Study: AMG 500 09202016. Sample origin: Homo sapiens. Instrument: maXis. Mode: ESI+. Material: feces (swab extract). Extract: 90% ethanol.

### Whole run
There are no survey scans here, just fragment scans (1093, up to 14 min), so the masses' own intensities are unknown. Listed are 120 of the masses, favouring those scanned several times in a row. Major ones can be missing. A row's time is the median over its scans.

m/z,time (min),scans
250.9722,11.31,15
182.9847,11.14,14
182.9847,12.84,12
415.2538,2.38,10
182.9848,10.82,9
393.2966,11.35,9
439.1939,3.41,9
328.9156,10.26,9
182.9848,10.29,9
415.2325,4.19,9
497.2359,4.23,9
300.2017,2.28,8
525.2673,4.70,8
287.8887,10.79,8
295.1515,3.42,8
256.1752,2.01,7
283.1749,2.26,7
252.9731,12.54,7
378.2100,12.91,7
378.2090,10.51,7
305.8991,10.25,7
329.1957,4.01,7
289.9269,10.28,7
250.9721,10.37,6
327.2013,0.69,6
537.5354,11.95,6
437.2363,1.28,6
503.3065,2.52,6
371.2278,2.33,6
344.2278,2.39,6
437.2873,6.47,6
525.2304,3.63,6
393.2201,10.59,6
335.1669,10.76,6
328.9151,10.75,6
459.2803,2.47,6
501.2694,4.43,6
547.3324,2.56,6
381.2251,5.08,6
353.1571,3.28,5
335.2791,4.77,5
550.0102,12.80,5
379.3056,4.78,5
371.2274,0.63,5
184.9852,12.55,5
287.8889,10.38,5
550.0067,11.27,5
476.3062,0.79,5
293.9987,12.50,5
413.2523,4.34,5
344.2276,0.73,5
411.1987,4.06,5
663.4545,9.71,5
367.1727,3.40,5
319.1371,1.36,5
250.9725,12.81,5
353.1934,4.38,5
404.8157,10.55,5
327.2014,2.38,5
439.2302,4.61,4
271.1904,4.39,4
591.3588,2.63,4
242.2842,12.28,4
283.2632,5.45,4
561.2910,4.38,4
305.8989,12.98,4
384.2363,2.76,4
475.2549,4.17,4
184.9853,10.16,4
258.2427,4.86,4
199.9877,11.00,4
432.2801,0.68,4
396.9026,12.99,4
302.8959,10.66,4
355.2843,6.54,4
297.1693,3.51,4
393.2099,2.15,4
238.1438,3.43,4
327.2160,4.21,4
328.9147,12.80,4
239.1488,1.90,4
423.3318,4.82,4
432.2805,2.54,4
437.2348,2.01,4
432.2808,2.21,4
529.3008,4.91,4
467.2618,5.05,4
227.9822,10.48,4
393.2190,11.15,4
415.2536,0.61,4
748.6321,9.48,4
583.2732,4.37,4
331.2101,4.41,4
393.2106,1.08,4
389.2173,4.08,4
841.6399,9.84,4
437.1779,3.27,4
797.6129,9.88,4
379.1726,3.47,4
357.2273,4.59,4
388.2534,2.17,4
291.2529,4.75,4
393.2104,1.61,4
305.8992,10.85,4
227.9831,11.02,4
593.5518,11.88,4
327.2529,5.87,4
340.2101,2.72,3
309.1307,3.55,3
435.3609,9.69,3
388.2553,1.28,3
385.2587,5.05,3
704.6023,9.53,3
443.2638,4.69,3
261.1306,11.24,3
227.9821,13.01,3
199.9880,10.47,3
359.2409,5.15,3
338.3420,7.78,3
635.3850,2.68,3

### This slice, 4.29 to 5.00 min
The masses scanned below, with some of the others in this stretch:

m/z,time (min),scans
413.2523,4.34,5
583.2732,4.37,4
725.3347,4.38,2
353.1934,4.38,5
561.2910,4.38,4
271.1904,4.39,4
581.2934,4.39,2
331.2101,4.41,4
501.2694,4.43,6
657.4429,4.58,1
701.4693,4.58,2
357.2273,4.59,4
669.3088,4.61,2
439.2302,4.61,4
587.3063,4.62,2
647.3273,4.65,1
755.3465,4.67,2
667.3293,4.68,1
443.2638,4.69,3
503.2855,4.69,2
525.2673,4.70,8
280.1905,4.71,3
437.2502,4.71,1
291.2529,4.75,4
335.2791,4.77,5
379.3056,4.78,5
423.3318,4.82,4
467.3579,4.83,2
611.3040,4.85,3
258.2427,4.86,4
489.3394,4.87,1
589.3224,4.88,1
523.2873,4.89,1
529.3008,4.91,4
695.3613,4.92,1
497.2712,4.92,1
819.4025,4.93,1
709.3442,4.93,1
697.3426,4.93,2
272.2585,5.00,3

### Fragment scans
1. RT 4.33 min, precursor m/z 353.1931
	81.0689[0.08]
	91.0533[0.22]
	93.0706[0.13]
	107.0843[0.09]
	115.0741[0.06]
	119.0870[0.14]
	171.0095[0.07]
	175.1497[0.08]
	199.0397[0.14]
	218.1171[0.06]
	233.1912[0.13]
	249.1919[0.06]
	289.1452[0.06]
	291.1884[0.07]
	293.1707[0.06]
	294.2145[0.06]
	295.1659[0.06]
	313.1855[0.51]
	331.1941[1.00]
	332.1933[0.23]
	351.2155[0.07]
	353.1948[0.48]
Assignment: Tentative composition C17H30NaO6+. A better scan would help confirm this. Much of the strong signal is not assigned to this ion.

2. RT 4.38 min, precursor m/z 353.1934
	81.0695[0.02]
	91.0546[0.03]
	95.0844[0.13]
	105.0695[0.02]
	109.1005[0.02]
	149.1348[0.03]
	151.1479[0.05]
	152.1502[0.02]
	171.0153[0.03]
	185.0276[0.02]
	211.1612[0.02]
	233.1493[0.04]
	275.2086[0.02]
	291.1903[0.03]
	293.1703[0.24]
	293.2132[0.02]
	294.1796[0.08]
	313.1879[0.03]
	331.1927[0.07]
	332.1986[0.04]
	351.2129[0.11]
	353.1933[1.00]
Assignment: Ion C17H30NaO6+, likely [M+Na]+ of C17H30O6; structure open.
Assigned peaks:
81.0695 C6H9+
91.0546 C7H7+
95.0844 C7H11+
105.0695 C8H9+
109.1005 C8H13+
151.1479 C11H19+
233.1493 C13H22NaO2+
293.1703 C15H26NaO4+
353.1933 C17H30NaO6+ precursor
Possible structures for C17H30O6 [M+Na]+ (probability):
(3,7-diacetyloxy-2,8-dimethylnonan-5-yl) acetate, CC(=O)OC(CC(OC(C)=O)C(C)C)CC(OC(C)=O)C(C)C: 0.11
2,2-bis(acetyloxymethyl)nonyl acetate, CCCCCCCC(COC(C)=O)(COC(C)=O)COC(C)=O: 0.11
something else: 0.78

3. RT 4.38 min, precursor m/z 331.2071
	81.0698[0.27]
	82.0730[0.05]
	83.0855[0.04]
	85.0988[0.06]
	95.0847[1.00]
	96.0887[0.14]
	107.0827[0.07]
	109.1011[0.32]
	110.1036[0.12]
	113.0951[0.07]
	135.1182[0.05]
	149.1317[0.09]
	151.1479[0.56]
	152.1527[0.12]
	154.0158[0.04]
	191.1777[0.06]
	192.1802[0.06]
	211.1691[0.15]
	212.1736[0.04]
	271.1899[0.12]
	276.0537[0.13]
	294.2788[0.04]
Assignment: Comes out with scan 2, and the two masses fit one molecule, C17H30O6, as [M+Na]+ there and [M+H]+ here. From this scan alone: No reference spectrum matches. No confident formula. Low-mass fragments fit 151.1479 C11H19+, 149.1317 C11H17+, 109.1011 C8H13+, 95.0847 C7H11+, 81.0698 C6H9+.

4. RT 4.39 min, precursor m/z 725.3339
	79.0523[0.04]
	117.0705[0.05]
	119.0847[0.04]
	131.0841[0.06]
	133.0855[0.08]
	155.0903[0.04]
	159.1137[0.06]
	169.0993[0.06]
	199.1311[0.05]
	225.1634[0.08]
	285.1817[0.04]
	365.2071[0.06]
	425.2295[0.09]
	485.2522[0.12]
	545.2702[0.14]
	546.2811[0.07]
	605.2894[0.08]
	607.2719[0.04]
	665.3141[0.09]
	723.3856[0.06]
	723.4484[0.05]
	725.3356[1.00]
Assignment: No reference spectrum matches. Candidate ion formulas, none certain: C34H54NaO15+, score 0.09. Mass differences fit C2H4O2 to 665.3141, C6H12O6 to 545.2702. Low-mass fragments fit 119.0847 C9H11+, 117.0705 C9H9+.

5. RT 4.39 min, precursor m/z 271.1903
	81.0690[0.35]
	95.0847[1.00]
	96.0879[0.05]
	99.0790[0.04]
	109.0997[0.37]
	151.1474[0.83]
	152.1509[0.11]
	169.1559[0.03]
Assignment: Ion C15H27O4+, likely [M+H]+ of C15H26O4; structure open.
Assigned peaks:
81.0690 C6H9+
95.0847 C7H11+
151.1474 C11H19+

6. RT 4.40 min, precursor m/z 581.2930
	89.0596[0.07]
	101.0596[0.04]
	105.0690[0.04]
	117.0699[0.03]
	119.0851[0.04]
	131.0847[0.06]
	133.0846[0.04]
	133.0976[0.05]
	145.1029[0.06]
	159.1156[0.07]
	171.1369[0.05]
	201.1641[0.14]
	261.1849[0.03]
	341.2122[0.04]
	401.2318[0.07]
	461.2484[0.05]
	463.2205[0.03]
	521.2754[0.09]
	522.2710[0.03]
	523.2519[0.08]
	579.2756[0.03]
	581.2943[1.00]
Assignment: Tentative composition C28H46NaO11+. A better scan would help confirm this.
Assigned peaks:
89.0596 C4H9O2+
101.0596 C5H9O2+
105.0690 C8H9+
117.0699 C9H9+
119.0851 C9H11+
131.0847 C10H11+
159.1156 C12H15+
171.1369 C10H19O2+
201.1641 C15H21+
261.1849 C17H25O2+
401.2318 C22H34NaO5+
461.2484 C24H38NaO7+
521.2754 C28H41O9+
581.2943 C28H46NaO11+ precursor

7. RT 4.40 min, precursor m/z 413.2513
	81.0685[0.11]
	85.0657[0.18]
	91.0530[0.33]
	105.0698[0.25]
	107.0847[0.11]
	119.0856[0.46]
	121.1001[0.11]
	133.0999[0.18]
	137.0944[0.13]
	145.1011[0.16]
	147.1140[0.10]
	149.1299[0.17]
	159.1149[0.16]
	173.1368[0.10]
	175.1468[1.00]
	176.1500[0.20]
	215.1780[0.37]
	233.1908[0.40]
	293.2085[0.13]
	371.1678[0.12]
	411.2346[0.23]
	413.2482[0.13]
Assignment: Ion C22H37O7+, likely [M+H]+ of C22H36O7; structure open.
Assigned peaks:
85.0657 C5H9O+
91.0530 C7H7+
105.0698 C8H9+
107.0847 C8H11+
119.0856 C9H11+
121.1001 C9H13+
145.1011 C11H13+
175.1468 C13H19+
215.1780 C16H23+
233.1908 C16H25O+
413.2482 C22H37O7+ precursor

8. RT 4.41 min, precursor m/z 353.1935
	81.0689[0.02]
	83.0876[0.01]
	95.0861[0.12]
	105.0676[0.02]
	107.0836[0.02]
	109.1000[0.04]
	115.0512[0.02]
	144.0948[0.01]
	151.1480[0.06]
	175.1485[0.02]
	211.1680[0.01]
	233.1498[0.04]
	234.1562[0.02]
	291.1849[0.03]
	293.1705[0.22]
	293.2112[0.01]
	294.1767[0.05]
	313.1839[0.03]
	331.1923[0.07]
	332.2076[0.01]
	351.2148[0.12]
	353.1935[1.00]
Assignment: Ion C17H30NaO6+, likely [M+Na]+ of C17H30O6; structure open.
Assigned peaks:
81.0689 C6H9+
95.0861 C7H11+
109.1000 C8H13+
151.1480 C11H19+
175.1485 C13H19+
233.1498 C13H22NaO2+
293.1705 C15H26NaO4+
353.1935 C17H30NaO6+ precursor
Possible structures for C17H30O6 [M+Na]+ (probability):
(3,7-diacetyloxy-2,8-dimethylnonan-5-yl) acetate, CC(=O)OC(CC(OC(C)=O)C(C)C)CC(OC(C)=O)C(C)C: 0.11
2,2-bis(acetyloxymethyl)nonyl acetate, CCCCCCCC(COC(C)=O)(COC(C)=O)COC(C)=O: 0.11
something else: 0.78

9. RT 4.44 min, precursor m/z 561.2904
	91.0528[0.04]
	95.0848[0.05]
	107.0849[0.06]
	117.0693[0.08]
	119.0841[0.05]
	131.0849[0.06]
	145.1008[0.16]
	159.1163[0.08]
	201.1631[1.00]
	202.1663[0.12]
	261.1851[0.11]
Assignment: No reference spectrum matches. No confident formula. Low-mass fragments fit 159.1163 C12H15+, 145.1008 C11H13+, 131.0849 C10H11+, 117.0693 C9H9+, 107.0849 C8H11+, 95.0848 C7H11+.

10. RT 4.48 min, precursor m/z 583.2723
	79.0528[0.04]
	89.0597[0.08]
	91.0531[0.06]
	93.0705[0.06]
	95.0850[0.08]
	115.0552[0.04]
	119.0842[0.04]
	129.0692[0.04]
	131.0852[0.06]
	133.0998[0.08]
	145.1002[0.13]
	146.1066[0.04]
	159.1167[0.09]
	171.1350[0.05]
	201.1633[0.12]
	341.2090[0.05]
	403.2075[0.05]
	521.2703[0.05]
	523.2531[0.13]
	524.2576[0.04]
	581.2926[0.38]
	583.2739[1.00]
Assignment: Ion C27H44NaO12+, likely [M+Na]+ of C27H44O12; structure open. Another ion of the same compound would help confirm this.
Assigned peaks:
89.0597 C4H9O2+
91.0531 C7H7+
93.0705 C7H9+
95.0850 C7H11+
129.0692 C10H9+
131.0852 C10H11+
145.1002 C11H13+
159.1167 C12H15+
201.1633 C15H21+
341.2090 C20H30NaO3+
403.2075 C21H32NaO6+
521.2703 C26H42NaO9+
583.2739 C27H44NaO12+ precursor

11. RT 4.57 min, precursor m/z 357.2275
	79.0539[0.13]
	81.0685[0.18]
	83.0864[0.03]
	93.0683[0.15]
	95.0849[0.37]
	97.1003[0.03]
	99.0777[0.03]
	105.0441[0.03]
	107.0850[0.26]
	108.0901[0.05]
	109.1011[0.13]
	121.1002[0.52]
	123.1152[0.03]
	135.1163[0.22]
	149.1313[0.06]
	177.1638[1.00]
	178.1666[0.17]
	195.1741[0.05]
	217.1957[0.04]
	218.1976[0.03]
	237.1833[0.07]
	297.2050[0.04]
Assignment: Ion C19H33O6+, likely [M+H]+ of C19H32O6; structure open.
Assigned peaks:
79.0539 C6H7+
95.0849 C7H11+
107.0850 C8H11+
109.1011 C8H13+
121.1002 C9H13+
135.1163 C10H15+
149.1313 C11H17+
177.1638 C13H21+
195.1741 C13H23O+
217.1957 C16H25+
237.1833 C15H25O2+
297.2050 C17H29O4+

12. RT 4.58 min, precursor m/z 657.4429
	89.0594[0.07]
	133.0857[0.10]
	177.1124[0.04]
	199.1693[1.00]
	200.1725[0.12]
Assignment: Likely CCCCCCCCCC(=O)OCCOCCOCCOCCOCCOCCOCCOCCOCCOCCOCCO (C32H64O13, [M+H]+).
Assigned peaks:
89.0594 C4H9O2+
133.0857 C6H13O3+
177.1124 C8H17O4+
199.1693 C12H23O2+
Possible structures for C32H64O13 [M+H]+ (probability):
CCCCCCCCCC(=O)OCCOCCOCCOCCOCCOCCOCCOCCOCCOCCOCCO: 0.73
something else: 0.27

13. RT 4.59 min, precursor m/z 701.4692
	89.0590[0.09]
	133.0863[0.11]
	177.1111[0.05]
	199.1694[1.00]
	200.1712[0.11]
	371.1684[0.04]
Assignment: Tentatively CCCCCCCCCC(=O)OCCOCCOCCOCCOCCOCCOCCOCCOCCOCCOCCOCCO or a related isomer (C34H68O14, [M+H]+). Class: Fatty Acyls.
Assigned peaks:
89.0590 C4H9O2+
133.0863 C6H13O3+
177.1111 C8H17O4+
199.1694 C12H23O2+
Possible structures for C34H68O14 [M+H]+ (probability):
CCCCCCCCCC(=O)OCCOCCOCCOCCOCCOCCOCCOCCOCCOCCOCCOCCO: 0.43
something else: 0.57

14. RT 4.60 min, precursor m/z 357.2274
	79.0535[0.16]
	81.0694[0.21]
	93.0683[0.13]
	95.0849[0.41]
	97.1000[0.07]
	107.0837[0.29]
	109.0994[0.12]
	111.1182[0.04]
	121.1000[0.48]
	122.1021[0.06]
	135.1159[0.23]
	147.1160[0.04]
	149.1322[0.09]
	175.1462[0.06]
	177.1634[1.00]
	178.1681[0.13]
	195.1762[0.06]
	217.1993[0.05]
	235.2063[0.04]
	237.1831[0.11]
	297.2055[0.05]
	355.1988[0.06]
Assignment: Ion C19H33O6+, likely [M+H]+ of C19H32O6; structure open.
Assigned peaks:
79.0535 C6H7+
81.0694 C6H9+
95.0849 C7H11+
97.1000 C7H13+
121.1000 C9H13+
135.1159 C10H15+
147.1160 C11H15+
149.1322 C11H17+
177.1634 C13H21+
235.2063 C16H27O+
237.1831 C15H25O2+
297.2055 C17H29O4+

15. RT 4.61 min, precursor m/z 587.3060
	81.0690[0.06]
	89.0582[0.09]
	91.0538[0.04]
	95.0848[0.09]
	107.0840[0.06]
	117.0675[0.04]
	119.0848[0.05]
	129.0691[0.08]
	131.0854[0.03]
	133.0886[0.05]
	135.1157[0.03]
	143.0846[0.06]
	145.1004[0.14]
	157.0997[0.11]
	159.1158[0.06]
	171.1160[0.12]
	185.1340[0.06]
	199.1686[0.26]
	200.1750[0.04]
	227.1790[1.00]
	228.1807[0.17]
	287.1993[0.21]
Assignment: Tentative composition C29H47O12+. A better scan would help confirm this.
Assigned peaks:
81.0690 C6H9+
91.0538 C7H7+
95.0848 C7H11+
119.0848 C9H11+
129.0691 C10H9+
143.0846 C11H11+
145.1004 C11H13+
159.1158 C12H15+
171.1160 C13H15+
199.1686 C12H23O2+
227.1790 C17H23+
287.1993 C19H27O2+

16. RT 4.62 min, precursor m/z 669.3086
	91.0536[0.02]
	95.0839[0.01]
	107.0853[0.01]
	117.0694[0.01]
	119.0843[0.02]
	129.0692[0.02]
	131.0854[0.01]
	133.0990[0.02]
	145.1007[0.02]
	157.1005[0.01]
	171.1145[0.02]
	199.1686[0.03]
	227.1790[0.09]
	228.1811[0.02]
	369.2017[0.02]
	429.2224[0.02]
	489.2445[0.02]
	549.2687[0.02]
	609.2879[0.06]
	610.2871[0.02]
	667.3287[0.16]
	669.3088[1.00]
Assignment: Tentative composition C31H50NaO14+.
Assigned peaks:
91.0536 C7H7+
107.0853 C8H11+
117.0694 C9H9+
119.0843 C9H11+
129.0692 C10H9+
131.0854 C10H11+
145.1007 C11H13+
157.1005 C12H13+
199.1686 C12H23O2+
227.1790 C17H23+
369.2017 C21H30NaO4+
429.2224 C23H34NaO6+
489.2445 C25H38NaO8+
609.2879 C29H46NaO12+
669.3088 C31H50NaO14+ precursor

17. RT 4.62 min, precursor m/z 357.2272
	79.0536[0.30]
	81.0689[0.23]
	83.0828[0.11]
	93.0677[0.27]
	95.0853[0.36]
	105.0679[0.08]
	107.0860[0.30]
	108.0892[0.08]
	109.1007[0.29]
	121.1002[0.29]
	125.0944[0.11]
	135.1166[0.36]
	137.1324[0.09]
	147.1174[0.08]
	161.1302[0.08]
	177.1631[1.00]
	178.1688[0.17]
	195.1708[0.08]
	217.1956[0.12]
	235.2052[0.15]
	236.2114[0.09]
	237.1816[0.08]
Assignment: Ion C19H33O6+, likely [M+H]+ of C19H32O6; structure open.
Assigned peaks:
79.0536 C6H7+
81.0689 C6H9+
95.0853 C7H11+
107.0860 C8H11+
109.1007 C8H13+
121.1002 C9H13+
135.1166 C10H15+
137.1324 C10H17+
147.1174 C11H15+
177.1631 C13H21+
217.1956 C16H25+
235.2052 C16H27O+

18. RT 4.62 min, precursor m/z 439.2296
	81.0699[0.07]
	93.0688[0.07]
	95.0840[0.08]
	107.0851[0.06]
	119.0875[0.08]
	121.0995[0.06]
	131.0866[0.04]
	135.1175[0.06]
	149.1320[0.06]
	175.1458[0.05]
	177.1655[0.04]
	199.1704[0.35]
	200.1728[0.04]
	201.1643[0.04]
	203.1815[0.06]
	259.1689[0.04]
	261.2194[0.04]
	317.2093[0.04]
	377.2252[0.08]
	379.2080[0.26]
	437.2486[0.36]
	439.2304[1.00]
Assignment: Tentative composition C21H36NaO8+.

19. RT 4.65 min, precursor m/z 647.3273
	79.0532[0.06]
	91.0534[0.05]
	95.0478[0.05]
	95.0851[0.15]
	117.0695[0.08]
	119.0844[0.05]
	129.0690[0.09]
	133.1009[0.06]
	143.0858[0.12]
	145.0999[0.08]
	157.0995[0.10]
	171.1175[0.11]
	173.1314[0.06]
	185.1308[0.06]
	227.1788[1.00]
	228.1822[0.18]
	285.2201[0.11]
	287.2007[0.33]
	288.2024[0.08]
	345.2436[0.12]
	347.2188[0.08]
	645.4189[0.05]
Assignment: Tentative composition C31H51O14+. Another ion of the same compound would help confirm this.
Assigned peaks:
79.0532 C6H7+
91.0534 C7H7+
95.0851 C7H11+
117.0695 C9H9+
119.0844 C9H11+
129.0690 C10H9+
133.1009 C10H13+
143.0858 C11H11+
171.1175 C13H15+
173.1314 C13H17+
227.1788 C17H23+
285.2201 C20H29O+
287.2007 C19H27O2+
345.2436 C22H33O3+

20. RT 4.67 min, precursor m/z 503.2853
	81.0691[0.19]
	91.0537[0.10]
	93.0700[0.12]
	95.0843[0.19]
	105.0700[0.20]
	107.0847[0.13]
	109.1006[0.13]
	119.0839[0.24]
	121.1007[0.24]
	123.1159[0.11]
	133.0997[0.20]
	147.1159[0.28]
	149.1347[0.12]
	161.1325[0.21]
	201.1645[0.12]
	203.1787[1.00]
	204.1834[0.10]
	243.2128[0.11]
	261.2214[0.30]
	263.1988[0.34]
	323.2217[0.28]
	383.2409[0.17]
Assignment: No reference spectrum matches. Candidate ion formulas, none certain: C25H43O10+, score 0.65. If right, neutral C25H42O10, [M+H]+. Assuming C25H43O10+: fragment formulas: 383.2409 C21H35O6+, 323.2217 C19H31O4+, 263.1988 C17H27O2+, 261.2214 C18H29O+, 203.1787 C15H23+, 201.1645 C15H21+, 161.1325 C12H17+, 147.1159 C11H15+, 123.1159 C9H15+, 121.1007 C9H13+, 109.1006 C8H13+, 107.0847 C8H11+, 105.0700 C8H9+, 95.0843 C7H11+, 93.0700 C7H9+, 91.0537 C7H7+, 81.0691 C6H9+. Mass differences fit C6H12O6 to 323.2217.

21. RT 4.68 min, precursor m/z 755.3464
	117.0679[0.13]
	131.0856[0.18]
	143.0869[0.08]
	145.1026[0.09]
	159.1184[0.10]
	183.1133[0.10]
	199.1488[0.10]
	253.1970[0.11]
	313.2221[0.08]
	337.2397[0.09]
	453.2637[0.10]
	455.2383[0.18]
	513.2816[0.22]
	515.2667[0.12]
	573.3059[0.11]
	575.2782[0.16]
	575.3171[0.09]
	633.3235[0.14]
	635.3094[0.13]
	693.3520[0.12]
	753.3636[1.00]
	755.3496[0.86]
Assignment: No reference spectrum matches. No confident formula. Low-mass fragments fit 131.0856 C10H11+.

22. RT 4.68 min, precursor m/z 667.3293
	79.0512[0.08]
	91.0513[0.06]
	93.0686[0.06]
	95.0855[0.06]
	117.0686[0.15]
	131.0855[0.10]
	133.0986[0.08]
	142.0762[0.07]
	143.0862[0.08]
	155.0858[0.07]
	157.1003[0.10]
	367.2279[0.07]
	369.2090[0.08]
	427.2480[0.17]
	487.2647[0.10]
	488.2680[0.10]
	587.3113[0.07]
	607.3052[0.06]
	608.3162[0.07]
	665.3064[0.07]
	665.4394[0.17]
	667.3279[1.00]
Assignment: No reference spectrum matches. No confident formula. Mass differences fit C2H4O2 to 607.3052, C6H12O6 to 487.2647. Low-mass fragments fit 157.1003 C12H13+, 155.0858 C12H11+, 143.0862 C11H11+, 131.0855 C10H11+, 95.0855 C7H11+.

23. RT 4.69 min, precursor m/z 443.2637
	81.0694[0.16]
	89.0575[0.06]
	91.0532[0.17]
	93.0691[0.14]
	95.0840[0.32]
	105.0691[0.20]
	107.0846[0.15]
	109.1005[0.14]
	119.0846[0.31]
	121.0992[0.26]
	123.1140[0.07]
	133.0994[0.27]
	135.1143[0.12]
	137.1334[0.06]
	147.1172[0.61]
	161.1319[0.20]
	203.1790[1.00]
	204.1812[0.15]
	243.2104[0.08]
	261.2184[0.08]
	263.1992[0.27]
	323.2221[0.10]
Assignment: Tentative composition C23H39O8+.
Assigned peaks:
81.0694 C6H9+
91.0532 C7H7+
93.0691 C7H9+
105.0691 C8H9+
107.0846 C8H11+
109.1005 C8H13+
119.0846 C9H11+
147.1172 C11H15+
161.1319 C12H17+
203.1790 C15H23+
243.2104 C18H27+
263.1992 C17H27O2+
323.2221 C19H31O4+
Possible structures for C23H38O8 [M+H]+ (probability):
Cochliobolin E, CC(=O)OCC1C2C(COC3OC(CO)C(O)C(O)C3O)=C(C)C1(C)CCC2C(C)C: 0.11
something else: 0.89

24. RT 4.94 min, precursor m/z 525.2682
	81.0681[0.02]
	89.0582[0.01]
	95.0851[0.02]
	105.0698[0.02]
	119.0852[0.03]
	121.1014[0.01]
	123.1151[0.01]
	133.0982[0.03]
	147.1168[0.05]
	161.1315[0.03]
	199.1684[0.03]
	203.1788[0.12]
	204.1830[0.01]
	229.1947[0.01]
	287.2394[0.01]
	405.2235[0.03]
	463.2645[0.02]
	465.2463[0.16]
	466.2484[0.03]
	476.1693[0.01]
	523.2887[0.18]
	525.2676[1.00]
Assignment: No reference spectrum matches. No confident formula. Mass differences fit C2H4O2 to 465.2463. Low-mass fragments fit 161.1315 C12H17+, 147.1168 C11H15+, 121.1014 C9H13+, 119.0852 C9H11+, 105.0698 C8H9+, 95.0851 C7H11+.

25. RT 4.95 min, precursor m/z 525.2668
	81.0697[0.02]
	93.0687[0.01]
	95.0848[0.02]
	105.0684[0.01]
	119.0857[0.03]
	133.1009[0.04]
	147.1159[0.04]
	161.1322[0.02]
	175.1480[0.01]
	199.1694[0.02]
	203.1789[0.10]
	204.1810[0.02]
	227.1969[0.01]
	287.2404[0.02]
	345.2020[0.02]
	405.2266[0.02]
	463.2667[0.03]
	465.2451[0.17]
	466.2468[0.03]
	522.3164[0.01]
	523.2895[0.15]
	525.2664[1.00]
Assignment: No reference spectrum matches. No confident formula. Mass differences fit C2H4O2 to 465.2451. Low-mass fragments fit 161.1322 C12H17+, 147.1159 C11H15+, 133.1009 C10H13+, 119.0857 C9H11+, 95.0848 C7H11+, 81.0697 C6H9+.

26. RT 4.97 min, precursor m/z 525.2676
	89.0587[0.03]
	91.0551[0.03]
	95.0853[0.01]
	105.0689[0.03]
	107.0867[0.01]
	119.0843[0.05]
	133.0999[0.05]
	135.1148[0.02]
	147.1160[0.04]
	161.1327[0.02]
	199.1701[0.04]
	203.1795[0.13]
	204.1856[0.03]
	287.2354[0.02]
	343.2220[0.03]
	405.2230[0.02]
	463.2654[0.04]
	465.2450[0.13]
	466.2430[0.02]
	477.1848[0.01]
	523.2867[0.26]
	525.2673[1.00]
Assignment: Tentative composition C25H42NaO10+.
Assigned peaks:
89.0587 C4H9O2+
91.0551 C7H7+
95.0853 C7H11+
105.0689 C8H9+
147.1160 C11H15+
161.1327 C12H17+
199.1701 C12H23O2+
203.1795 C15H23+
343.2220 C20H32NaO3+
405.2230 C21H34NaO6+
463.2654 C24H40NaO7+
465.2450 C23H38NaO8+
525.2673 C25H42NaO10+ precursor

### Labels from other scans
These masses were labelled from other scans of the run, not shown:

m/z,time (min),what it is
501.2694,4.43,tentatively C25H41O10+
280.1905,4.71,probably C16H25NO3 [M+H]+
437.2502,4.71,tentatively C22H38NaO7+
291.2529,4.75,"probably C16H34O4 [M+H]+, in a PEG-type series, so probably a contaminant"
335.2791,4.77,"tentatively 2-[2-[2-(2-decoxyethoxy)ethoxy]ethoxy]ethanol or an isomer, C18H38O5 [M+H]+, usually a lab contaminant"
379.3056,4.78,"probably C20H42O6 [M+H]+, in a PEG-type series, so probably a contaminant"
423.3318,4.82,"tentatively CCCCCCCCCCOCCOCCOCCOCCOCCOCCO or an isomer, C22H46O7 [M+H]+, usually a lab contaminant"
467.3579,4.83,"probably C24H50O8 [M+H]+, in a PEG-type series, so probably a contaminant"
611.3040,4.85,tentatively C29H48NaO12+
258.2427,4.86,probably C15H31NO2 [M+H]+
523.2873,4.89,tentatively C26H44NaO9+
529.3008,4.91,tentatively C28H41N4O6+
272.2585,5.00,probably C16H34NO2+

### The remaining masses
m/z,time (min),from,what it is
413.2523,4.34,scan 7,probably C22H36O7 [M+H]+
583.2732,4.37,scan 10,probably C27H44O12 [M+Na]+
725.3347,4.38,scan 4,unknown
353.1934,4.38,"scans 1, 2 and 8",probably C17H30O6 [M+Na]+
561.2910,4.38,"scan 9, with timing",probably [M+H]+ of the molecule that gives 583.2732 (C27H44O12)
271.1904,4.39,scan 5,probably C15H26O4 [M+H]+
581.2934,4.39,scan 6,tentatively C28H46NaO11+
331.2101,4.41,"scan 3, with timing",probably [M+H]+ of the molecule that gives 353.1934 (C17H30O6)
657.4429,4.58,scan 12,"likely CCCCCCCCCC(=O)OCCOCCOCCOCCOCCOCCOCCOCCOCCOCCOCCO, C32H64O13 [M+H]+, usually a lab contaminant"
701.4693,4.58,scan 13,"tentatively CCCCCCCCCC(=O)OCCOCCOCCOCCOCCOCCOCCOCCOCCOCCOCCOCCO or an isomer, C34H68O14 [M+H]+, usually a lab contaminant"
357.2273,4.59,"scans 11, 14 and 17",probably C19H32O6 [M+H]+
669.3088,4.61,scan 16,tentatively C31H50NaO14+
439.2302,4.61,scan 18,tentatively C21H36NaO8+
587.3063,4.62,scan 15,tentatively C29H47O12+
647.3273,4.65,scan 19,tentatively C31H51O14+
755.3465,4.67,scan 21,unknown
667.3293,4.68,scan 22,unknown
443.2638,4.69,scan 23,tentatively C23H39O8+
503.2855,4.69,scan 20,unknown
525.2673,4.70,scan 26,tentatively C25H42NaO10+
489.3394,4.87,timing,"probably [M+Na]+ of the molecule that gives 467.3579 (C24H50O8), in a PEG-type series, so probably a contaminant"
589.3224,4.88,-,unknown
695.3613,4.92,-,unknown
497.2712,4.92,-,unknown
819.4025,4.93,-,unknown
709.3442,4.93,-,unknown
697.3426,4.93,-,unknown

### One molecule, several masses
- At 4.37 min, 2 masses probably come from one molecule, C27H44O12: 583.2732 [M+Na]+ and 561.2910 [M+H]+.
- At 4.38 min, 2 masses probably come from one molecule, C17H30O6: 353.1934 [M+Na]+ and 331.2101 [M+H]+.
- At 4.83 min, 2 masses probably come from one molecule, C24H50O8, in a PEG-type series, so probably a contaminant: 467.3579 [M+H]+ and 489.3394 [M+Na]+.